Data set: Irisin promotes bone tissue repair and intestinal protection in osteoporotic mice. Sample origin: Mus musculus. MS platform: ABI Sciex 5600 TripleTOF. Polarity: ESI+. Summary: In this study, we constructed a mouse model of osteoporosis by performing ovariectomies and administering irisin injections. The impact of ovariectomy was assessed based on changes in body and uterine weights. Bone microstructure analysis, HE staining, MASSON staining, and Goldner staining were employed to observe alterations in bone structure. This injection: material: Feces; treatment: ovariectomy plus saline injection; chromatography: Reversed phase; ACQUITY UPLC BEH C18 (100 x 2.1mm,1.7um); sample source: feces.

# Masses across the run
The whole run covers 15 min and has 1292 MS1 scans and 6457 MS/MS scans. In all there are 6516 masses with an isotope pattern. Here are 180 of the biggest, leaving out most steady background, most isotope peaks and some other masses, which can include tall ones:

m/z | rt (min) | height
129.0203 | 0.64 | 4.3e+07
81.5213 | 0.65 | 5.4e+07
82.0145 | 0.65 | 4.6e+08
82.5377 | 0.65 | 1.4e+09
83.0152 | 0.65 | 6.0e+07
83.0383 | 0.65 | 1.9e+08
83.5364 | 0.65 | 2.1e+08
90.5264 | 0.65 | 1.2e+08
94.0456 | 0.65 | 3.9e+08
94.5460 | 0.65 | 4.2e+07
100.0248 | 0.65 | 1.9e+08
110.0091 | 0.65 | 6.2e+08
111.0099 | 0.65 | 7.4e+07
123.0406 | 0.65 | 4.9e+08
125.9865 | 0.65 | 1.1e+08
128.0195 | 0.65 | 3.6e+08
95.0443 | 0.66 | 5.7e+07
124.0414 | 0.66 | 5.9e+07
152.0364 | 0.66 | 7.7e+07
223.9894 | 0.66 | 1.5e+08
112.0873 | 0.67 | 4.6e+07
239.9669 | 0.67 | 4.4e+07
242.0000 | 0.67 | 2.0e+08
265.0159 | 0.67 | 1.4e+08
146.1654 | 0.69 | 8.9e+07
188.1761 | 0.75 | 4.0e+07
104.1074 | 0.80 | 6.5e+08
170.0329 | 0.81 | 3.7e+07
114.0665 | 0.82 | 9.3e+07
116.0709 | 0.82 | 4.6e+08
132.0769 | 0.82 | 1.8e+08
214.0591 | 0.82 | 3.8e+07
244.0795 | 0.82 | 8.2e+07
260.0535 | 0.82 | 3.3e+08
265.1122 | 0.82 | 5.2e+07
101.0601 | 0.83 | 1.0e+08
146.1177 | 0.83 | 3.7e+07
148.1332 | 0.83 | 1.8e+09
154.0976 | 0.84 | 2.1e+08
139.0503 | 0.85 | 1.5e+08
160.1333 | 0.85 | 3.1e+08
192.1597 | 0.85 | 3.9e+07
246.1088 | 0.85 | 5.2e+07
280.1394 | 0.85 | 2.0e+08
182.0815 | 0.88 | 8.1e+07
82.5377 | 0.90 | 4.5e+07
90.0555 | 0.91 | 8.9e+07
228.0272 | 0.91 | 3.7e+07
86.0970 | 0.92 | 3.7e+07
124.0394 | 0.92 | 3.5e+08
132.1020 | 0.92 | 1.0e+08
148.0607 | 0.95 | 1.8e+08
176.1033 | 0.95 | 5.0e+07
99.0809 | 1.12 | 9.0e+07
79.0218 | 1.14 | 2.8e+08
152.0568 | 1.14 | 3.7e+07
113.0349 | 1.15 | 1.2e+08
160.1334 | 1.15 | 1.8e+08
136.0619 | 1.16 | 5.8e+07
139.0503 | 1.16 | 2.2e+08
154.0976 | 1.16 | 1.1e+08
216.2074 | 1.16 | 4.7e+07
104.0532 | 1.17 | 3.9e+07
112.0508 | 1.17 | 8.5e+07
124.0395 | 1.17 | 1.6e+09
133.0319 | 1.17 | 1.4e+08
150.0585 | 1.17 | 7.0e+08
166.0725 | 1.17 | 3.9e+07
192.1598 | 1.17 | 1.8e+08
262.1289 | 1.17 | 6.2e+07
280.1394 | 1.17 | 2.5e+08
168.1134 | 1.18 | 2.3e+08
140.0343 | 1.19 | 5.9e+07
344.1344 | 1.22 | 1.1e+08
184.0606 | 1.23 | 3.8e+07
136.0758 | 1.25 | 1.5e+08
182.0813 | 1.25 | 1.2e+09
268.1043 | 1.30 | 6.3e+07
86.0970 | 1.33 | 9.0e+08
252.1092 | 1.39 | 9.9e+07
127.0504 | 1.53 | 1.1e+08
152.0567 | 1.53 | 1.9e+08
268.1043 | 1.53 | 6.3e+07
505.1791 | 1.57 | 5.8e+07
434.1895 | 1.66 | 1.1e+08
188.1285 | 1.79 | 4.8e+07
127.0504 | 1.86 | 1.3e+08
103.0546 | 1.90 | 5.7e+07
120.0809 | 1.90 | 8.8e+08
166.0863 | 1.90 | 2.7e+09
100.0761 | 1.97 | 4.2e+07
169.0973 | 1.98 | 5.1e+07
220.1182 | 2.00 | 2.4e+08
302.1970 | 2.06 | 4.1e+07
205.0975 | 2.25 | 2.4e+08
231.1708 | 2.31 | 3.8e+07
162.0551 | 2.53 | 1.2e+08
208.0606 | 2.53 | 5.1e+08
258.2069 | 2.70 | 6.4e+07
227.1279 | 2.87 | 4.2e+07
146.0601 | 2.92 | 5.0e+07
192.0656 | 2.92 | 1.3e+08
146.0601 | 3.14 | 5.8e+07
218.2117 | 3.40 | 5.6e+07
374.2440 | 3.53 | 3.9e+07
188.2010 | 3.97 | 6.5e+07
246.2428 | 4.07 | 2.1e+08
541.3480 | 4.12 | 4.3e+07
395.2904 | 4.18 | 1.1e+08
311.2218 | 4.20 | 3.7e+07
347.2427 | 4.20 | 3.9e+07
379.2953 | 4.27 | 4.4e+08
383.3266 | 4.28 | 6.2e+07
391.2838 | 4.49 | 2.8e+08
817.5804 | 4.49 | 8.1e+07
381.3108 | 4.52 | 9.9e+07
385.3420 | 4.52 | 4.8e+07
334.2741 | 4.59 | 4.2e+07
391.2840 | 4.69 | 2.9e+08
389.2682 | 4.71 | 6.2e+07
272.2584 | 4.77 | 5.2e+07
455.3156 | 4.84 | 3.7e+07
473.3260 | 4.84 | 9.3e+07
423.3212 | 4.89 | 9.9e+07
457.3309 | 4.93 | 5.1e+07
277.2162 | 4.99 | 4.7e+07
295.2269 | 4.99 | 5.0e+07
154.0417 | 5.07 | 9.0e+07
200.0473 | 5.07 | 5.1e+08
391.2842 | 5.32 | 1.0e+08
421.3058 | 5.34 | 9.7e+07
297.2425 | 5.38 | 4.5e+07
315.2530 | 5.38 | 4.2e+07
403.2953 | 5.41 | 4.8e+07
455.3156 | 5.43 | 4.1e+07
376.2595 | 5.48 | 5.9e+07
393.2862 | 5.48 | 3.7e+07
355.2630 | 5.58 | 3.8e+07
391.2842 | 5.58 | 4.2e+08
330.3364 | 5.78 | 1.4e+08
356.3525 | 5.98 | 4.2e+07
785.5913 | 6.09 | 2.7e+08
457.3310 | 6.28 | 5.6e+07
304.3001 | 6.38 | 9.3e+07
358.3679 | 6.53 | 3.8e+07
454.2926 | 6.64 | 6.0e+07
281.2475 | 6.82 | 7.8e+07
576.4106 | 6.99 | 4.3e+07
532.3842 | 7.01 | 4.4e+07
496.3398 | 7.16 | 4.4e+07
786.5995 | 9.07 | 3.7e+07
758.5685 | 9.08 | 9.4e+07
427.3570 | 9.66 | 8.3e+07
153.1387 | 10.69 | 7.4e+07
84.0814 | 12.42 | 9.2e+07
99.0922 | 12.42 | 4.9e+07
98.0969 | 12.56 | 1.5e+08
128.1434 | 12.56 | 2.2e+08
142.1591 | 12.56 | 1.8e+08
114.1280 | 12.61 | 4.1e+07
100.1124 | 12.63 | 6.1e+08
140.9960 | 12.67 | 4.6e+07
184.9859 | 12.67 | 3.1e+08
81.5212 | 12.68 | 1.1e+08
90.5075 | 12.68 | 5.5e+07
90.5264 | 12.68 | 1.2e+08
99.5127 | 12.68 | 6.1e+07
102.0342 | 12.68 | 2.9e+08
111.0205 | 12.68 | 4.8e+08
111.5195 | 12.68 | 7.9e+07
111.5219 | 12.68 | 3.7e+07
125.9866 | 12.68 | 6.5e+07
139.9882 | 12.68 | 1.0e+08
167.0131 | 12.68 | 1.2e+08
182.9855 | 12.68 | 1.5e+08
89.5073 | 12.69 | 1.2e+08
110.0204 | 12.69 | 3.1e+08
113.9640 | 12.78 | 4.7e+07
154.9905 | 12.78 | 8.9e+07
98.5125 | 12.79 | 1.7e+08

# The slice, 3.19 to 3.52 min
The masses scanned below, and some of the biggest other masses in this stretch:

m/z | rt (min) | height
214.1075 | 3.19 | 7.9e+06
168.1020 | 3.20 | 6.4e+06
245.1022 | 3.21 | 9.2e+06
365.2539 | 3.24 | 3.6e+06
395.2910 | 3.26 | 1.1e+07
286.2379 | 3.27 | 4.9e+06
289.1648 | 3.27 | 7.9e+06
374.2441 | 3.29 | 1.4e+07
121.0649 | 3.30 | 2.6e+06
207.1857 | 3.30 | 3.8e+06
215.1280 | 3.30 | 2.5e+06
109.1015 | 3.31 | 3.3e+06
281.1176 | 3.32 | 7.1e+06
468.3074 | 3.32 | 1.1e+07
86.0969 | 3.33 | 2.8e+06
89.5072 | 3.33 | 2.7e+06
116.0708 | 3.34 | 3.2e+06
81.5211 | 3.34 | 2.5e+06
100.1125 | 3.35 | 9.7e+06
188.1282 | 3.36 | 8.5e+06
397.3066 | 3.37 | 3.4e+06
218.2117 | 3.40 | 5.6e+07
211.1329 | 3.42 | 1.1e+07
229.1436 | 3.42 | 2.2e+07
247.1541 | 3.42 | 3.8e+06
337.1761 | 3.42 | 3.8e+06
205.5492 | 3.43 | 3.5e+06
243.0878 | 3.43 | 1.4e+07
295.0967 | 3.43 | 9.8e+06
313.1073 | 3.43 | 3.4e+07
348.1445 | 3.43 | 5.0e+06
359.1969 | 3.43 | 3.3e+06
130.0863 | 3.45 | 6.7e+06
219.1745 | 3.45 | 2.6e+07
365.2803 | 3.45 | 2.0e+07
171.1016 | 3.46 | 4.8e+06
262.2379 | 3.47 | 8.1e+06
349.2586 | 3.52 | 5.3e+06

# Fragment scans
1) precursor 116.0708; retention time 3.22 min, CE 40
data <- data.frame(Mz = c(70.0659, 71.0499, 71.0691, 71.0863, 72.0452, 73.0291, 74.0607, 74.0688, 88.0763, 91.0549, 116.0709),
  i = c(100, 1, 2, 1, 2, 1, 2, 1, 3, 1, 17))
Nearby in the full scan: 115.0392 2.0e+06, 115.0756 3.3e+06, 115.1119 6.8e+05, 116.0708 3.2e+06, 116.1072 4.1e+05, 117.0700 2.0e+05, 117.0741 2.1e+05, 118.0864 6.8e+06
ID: Proline, O=C(O)C1CCCN1; C5H9NO2, [M+H]+. No standard was run. Confidence 0.91. Class: Carboxylic acids and derivatives.
Structure candidates for C5H9NO2 [M+H]+, most likely first: Proline, O=C(O)C1CCCN1 (91%); none of these (9%)
Assigned peaks: 70.0659 C4H8N+ pyrrolinium (proline/pyrrolidine immonium); 116.0709 C5H10NO2+ (precursor)

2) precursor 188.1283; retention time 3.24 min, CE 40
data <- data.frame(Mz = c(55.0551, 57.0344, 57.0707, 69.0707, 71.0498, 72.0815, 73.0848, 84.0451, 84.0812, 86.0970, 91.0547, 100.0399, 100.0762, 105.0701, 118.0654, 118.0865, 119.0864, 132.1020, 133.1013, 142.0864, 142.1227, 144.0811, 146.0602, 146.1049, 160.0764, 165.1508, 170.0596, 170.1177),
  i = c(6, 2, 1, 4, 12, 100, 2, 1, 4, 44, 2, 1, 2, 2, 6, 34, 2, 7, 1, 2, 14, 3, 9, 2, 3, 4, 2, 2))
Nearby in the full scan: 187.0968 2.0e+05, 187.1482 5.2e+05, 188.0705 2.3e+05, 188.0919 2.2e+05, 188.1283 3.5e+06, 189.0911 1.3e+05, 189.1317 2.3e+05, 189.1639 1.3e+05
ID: Level 3: related to the [M+H]+ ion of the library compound, CCCC(NC(=O)CC)C(=O)O, with +CH2 (+14.0157 Da). So [M+H]+ of C9H17NO3. Suggests one more CH2 (methylated form or homolog). The scaffold is a hypothesis.
Assigned peaks: 55.0551 C4H7+; 57.0344 C3H5O+; 57.0707 C4H9+; 69.0707 C5H9+; 71.0498 C4H7O+; 72.0815 C4H10N+; 84.0812 C5H10N+; 86.0970 C5H12N+; 100.0762 C5H10NO+; 118.0865 C5H12NO2+; 132.1020 C6H14NO2+; 142.1227 C8H16NO+; 170.1177 C9H16NO2+

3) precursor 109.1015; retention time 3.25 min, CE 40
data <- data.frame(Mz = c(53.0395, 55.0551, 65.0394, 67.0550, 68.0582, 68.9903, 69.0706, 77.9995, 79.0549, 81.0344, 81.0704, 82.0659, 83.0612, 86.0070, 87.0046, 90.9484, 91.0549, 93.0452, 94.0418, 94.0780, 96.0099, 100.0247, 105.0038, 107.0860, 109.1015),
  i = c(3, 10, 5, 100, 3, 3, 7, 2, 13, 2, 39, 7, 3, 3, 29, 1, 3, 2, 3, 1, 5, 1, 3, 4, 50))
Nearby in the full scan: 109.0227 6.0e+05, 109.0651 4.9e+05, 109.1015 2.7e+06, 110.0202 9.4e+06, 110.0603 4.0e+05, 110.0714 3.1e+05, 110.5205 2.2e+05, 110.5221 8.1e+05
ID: Composition C8H13+; not identified further. May be an in-source fragment. Confidence 1.00.
Assigned peaks: 55.0551 C4H7+; 65.0394 C5H5+; 67.0550 C5H7+; 69.0706 C5H9+; 79.0549 C6H7+; 81.0704 C6H9+; 109.1015 C8H13+ (precursor)

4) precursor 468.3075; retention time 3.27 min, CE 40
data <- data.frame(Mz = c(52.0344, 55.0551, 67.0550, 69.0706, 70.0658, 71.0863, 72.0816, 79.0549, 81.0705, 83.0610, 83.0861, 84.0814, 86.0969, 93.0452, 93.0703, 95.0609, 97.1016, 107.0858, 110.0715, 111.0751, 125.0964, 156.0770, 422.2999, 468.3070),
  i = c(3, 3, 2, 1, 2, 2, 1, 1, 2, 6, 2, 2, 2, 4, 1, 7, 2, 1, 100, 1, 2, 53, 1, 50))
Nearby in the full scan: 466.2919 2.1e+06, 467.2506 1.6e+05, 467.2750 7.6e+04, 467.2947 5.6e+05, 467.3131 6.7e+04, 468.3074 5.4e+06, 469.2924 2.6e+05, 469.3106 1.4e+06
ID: Composition C24H42N3O6+; not identified further. Confidence 1.00.
Assigned peaks: 83.0610 C4H7N2+; 93.0452 C5H5N2+; 95.0609 C5H7N2+; 110.0715 C5H8N3+; 156.0770 C6H10N3O2+; 468.3070 C24H42N3O6+ (precursor)

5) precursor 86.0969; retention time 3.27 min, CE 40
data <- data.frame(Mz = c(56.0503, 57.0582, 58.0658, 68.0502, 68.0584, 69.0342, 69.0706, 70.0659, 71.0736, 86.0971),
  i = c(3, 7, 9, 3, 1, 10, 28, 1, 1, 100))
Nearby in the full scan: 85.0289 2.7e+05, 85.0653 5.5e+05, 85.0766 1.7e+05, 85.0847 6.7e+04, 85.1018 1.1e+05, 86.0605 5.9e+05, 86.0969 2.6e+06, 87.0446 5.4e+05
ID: Ion C5H12N+, likely [M+H]+ of C5H11N; structure open. Confidence 0.76.
Assigned peaks: 56.0503 C3H6N+; 58.0658 C3H8N+; 69.0706 C5H9+; 86.0971 C5H12N+ (precursor)

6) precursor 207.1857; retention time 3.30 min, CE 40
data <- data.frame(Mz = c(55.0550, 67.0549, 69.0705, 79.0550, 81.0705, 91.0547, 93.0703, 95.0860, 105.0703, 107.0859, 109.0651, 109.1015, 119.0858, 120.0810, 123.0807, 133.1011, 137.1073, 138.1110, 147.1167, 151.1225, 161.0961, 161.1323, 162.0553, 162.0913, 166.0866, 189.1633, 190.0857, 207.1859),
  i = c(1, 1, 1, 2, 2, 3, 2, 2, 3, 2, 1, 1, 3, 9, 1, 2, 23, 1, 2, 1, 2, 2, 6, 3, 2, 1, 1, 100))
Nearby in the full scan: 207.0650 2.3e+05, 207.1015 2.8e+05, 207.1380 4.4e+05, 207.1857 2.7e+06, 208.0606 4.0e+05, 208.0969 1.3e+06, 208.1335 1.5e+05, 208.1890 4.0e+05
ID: Ion formula probably C13H23N2+. The call may need more than this one scan. Confidence 0.82.
Assigned peaks: 55.0550 C4H7+; 67.0549 C5H7+; 69.0705 C5H9+; 79.0550 C6H7+; 81.0705 C6H9+; 91.0547 C7H7+; 93.0703 C7H9+; 95.0860 C7H11+; 105.0703 C8H9+; 107.0859 C8H11+; 119.0858 C9H11+; 120.0810 C8H10N+; 133.1011 C10H13+; 137.1073 C8H13N2+; 147.1167 C11H15+; 161.1323 C12H17+; 207.1859 C13H23N2+ (precursor)

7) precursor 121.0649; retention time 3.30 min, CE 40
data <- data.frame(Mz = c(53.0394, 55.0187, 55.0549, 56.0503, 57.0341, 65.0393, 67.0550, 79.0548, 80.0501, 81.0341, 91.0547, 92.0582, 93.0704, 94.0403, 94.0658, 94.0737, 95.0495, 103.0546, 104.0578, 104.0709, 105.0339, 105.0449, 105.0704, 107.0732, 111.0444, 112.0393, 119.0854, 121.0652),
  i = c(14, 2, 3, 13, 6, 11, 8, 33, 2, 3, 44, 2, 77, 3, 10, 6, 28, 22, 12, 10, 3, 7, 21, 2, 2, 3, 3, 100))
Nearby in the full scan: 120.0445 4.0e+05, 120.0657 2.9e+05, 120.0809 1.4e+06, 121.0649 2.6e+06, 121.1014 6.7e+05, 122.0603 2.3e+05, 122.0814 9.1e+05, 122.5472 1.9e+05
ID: Composition C8H9O+; not identified further. Confidence 0.99.
Assigned peaks: 53.0394 C4H5+; 57.0341 C3H5O+; 65.0393 C5H5+; 67.0550 C5H7+; 79.0548 C6H7+; 91.0547 C7H7+; 93.0704 C7H9+; 95.0495 C6H7O+; 103.0546 C8H7+; 105.0339 C7H5O+; 121.0652 C8H9O+ (precursor)

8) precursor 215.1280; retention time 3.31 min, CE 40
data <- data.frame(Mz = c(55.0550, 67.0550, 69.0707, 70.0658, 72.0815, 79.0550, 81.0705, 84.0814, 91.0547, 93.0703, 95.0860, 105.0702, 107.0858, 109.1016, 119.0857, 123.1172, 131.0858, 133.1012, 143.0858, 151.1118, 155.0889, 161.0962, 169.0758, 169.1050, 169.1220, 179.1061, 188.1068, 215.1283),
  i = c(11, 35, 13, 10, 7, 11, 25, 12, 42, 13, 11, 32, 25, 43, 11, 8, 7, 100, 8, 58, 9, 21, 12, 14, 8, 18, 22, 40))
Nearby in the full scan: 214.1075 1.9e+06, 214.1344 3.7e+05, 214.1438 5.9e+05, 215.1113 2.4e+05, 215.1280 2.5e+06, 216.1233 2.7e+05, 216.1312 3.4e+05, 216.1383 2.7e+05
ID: Neutral losses: 3 H2O to 161.0962, CH2O2 + H2O to 151.1118, C6H10O4 to 69.0707. Low-mass fragments fit 123.1172 C9H15+, 109.1016 C8H13+, 107.0858 C8H11+, 95.0860 C7H11+, 93.0703 C7H9+, 84.0814 C5H10N+, 81.0705 C6H9+, 79.0550 C6H7+, 72.0815 C4H10N+, 70.0658 C4H8N+, 69.0707 C5H9+, 67.0550 C5H7+, 55.0550 C4H7+.

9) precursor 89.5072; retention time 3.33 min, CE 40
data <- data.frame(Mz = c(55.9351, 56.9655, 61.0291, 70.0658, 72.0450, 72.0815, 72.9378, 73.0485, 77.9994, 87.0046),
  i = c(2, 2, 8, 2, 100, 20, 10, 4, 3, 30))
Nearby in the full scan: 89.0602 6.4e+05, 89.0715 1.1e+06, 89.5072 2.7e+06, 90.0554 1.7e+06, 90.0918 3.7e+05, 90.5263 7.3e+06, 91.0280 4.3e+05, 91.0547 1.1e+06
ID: Unknown. The spectrum may be mixed.

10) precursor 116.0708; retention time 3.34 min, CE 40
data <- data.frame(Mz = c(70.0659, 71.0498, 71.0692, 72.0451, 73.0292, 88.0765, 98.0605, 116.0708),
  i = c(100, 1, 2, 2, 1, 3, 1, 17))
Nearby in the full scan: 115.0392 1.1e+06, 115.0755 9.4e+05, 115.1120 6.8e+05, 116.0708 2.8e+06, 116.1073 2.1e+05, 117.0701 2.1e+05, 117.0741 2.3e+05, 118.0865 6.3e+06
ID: Composition C5H10NO2+; not identified further. Confidence 1.00. Class: Carboxylic acids and derivatives.
Assigned peaks: 70.0659 C4H8N+; 116.0708 C5H10NO2+ (precursor)

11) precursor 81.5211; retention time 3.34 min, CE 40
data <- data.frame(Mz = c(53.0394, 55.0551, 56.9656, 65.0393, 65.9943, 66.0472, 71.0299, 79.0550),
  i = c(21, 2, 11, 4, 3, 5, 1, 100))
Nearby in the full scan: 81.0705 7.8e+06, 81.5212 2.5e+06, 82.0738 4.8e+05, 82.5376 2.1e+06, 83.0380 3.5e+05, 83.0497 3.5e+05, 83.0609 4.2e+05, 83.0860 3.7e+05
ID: Unassigned. The spectrum may be mixed.

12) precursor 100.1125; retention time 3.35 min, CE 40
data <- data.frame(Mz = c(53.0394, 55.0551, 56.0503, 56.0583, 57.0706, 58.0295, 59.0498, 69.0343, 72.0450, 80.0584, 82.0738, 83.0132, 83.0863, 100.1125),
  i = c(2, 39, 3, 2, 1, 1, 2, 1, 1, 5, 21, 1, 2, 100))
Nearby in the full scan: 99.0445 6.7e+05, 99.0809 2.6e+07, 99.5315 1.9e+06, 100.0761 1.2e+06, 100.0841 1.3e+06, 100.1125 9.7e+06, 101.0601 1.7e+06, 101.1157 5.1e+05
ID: Composition C6H14N+; not identified further. Confidence 1.00.
Assigned peaks: 55.0551 C4H7+; 56.0503 C3H6N+; 83.0863 C6H11+; 100.1125 C6H14N+ (precursor)

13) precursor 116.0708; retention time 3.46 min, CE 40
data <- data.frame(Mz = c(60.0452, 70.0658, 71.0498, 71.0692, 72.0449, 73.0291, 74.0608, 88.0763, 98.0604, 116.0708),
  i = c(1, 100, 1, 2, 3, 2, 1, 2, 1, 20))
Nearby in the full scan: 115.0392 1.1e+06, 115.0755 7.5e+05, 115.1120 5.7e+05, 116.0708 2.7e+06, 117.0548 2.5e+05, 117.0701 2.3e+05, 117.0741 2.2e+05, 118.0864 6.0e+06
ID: Composition C5H10NO2+; not identified further. May be an in-source fragment. Confidence 1.00.
Assigned peaks: 70.0658 C4H8N+; 116.0708 C5H10NO2+ (precursor)

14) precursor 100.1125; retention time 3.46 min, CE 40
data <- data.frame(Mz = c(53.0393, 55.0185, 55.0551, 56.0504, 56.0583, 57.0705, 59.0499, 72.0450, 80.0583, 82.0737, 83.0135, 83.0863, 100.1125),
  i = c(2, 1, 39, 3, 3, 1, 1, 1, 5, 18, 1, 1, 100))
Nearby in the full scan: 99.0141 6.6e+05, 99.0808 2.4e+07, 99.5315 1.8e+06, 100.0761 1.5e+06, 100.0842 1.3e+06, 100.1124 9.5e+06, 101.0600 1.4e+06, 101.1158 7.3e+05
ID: Composition C6H14N+; not identified further. Confidence 1.00.
Assigned peaks: 53.0393 C4H5+; 55.0551 C4H7+; 56.0504 C3H6N+; 100.1125 C6H14N+ (precursor)

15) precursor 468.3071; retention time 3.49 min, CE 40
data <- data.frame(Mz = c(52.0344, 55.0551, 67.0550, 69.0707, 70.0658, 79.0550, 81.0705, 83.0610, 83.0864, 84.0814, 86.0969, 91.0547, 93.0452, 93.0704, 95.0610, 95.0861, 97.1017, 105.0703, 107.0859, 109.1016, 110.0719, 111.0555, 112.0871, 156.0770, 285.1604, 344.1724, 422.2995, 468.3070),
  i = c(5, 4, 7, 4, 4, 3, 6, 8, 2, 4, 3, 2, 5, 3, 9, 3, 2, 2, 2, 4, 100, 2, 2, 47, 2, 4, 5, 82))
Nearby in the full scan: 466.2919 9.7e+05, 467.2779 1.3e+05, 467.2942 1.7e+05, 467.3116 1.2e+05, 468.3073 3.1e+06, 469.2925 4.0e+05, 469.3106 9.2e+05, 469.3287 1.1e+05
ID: Ion formula probably C24H42N3O6+. Confidence 0.76.
Assigned peaks: 55.0551 C4H7+; 67.0550 C5H7+; 81.0705 C6H9+; 83.0610 C4H7N2+; 84.0814 C5H10N+; 93.0452 C5H5N2+; 95.0610 C5H7N2+; 110.0719 C5H8N3+; 156.0770 C6H10N3O2+; 468.3070 C24H42N3O6+ (precursor)

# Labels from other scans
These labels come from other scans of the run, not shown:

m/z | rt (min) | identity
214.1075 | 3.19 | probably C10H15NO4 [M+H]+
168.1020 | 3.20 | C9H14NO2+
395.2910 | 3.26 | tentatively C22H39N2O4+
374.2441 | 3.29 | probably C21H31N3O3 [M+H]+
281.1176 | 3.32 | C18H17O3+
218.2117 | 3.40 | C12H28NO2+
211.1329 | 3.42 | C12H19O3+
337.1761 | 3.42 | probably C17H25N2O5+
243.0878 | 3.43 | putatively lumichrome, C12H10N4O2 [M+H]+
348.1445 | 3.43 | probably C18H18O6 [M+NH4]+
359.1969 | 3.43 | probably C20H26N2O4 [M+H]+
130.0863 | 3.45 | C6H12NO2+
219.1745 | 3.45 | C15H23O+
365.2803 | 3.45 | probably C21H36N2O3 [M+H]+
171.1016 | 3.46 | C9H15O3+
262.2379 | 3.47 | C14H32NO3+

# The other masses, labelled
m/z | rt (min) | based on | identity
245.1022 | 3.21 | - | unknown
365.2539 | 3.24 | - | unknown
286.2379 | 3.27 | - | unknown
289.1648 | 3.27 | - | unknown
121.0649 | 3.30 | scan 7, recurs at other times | C8H9O+ (perhaps background, or a peak's tail)
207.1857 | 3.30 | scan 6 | tentatively C13H23N2+
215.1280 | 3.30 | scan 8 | unknown
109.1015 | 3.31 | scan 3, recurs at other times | C8H13+ (perhaps background, or a peak's tail)
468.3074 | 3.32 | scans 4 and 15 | C24H42N3O6+
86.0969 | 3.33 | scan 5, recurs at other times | probably C5H11N [M+H]+ (perhaps background, or a peak's tail)
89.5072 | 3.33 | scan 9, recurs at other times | unknown (perhaps background, or a peak's tail)
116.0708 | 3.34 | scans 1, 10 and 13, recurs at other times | Proline, C5H9NO2 [M+H]+ (perhaps background, or a peak's tail)
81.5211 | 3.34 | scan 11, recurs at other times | unknown (perhaps background, or a peak's tail)
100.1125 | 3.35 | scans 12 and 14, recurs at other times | C6H14N+ (perhaps background, or a peak's tail)
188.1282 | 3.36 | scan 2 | probably C9H17NO3 [M+H]+
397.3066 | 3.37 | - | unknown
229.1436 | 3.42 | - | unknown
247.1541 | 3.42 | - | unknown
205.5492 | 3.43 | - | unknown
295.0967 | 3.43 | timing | probably [M+H-2H2O]+ of the molecule that gives 348.1445 (C18H18O6)
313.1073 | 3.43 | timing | probably [M+H-H2O]+ of the molecule that gives 348.1445 (C18H18O6)
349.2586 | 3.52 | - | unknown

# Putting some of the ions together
- At 3.43 min, 3 masses probably come from one molecule, C18H18O6: 348.1445 [M+NH4]+, 313.1073 [M+H-H2O]+ and 295.0967 [M+H-2H2O]+.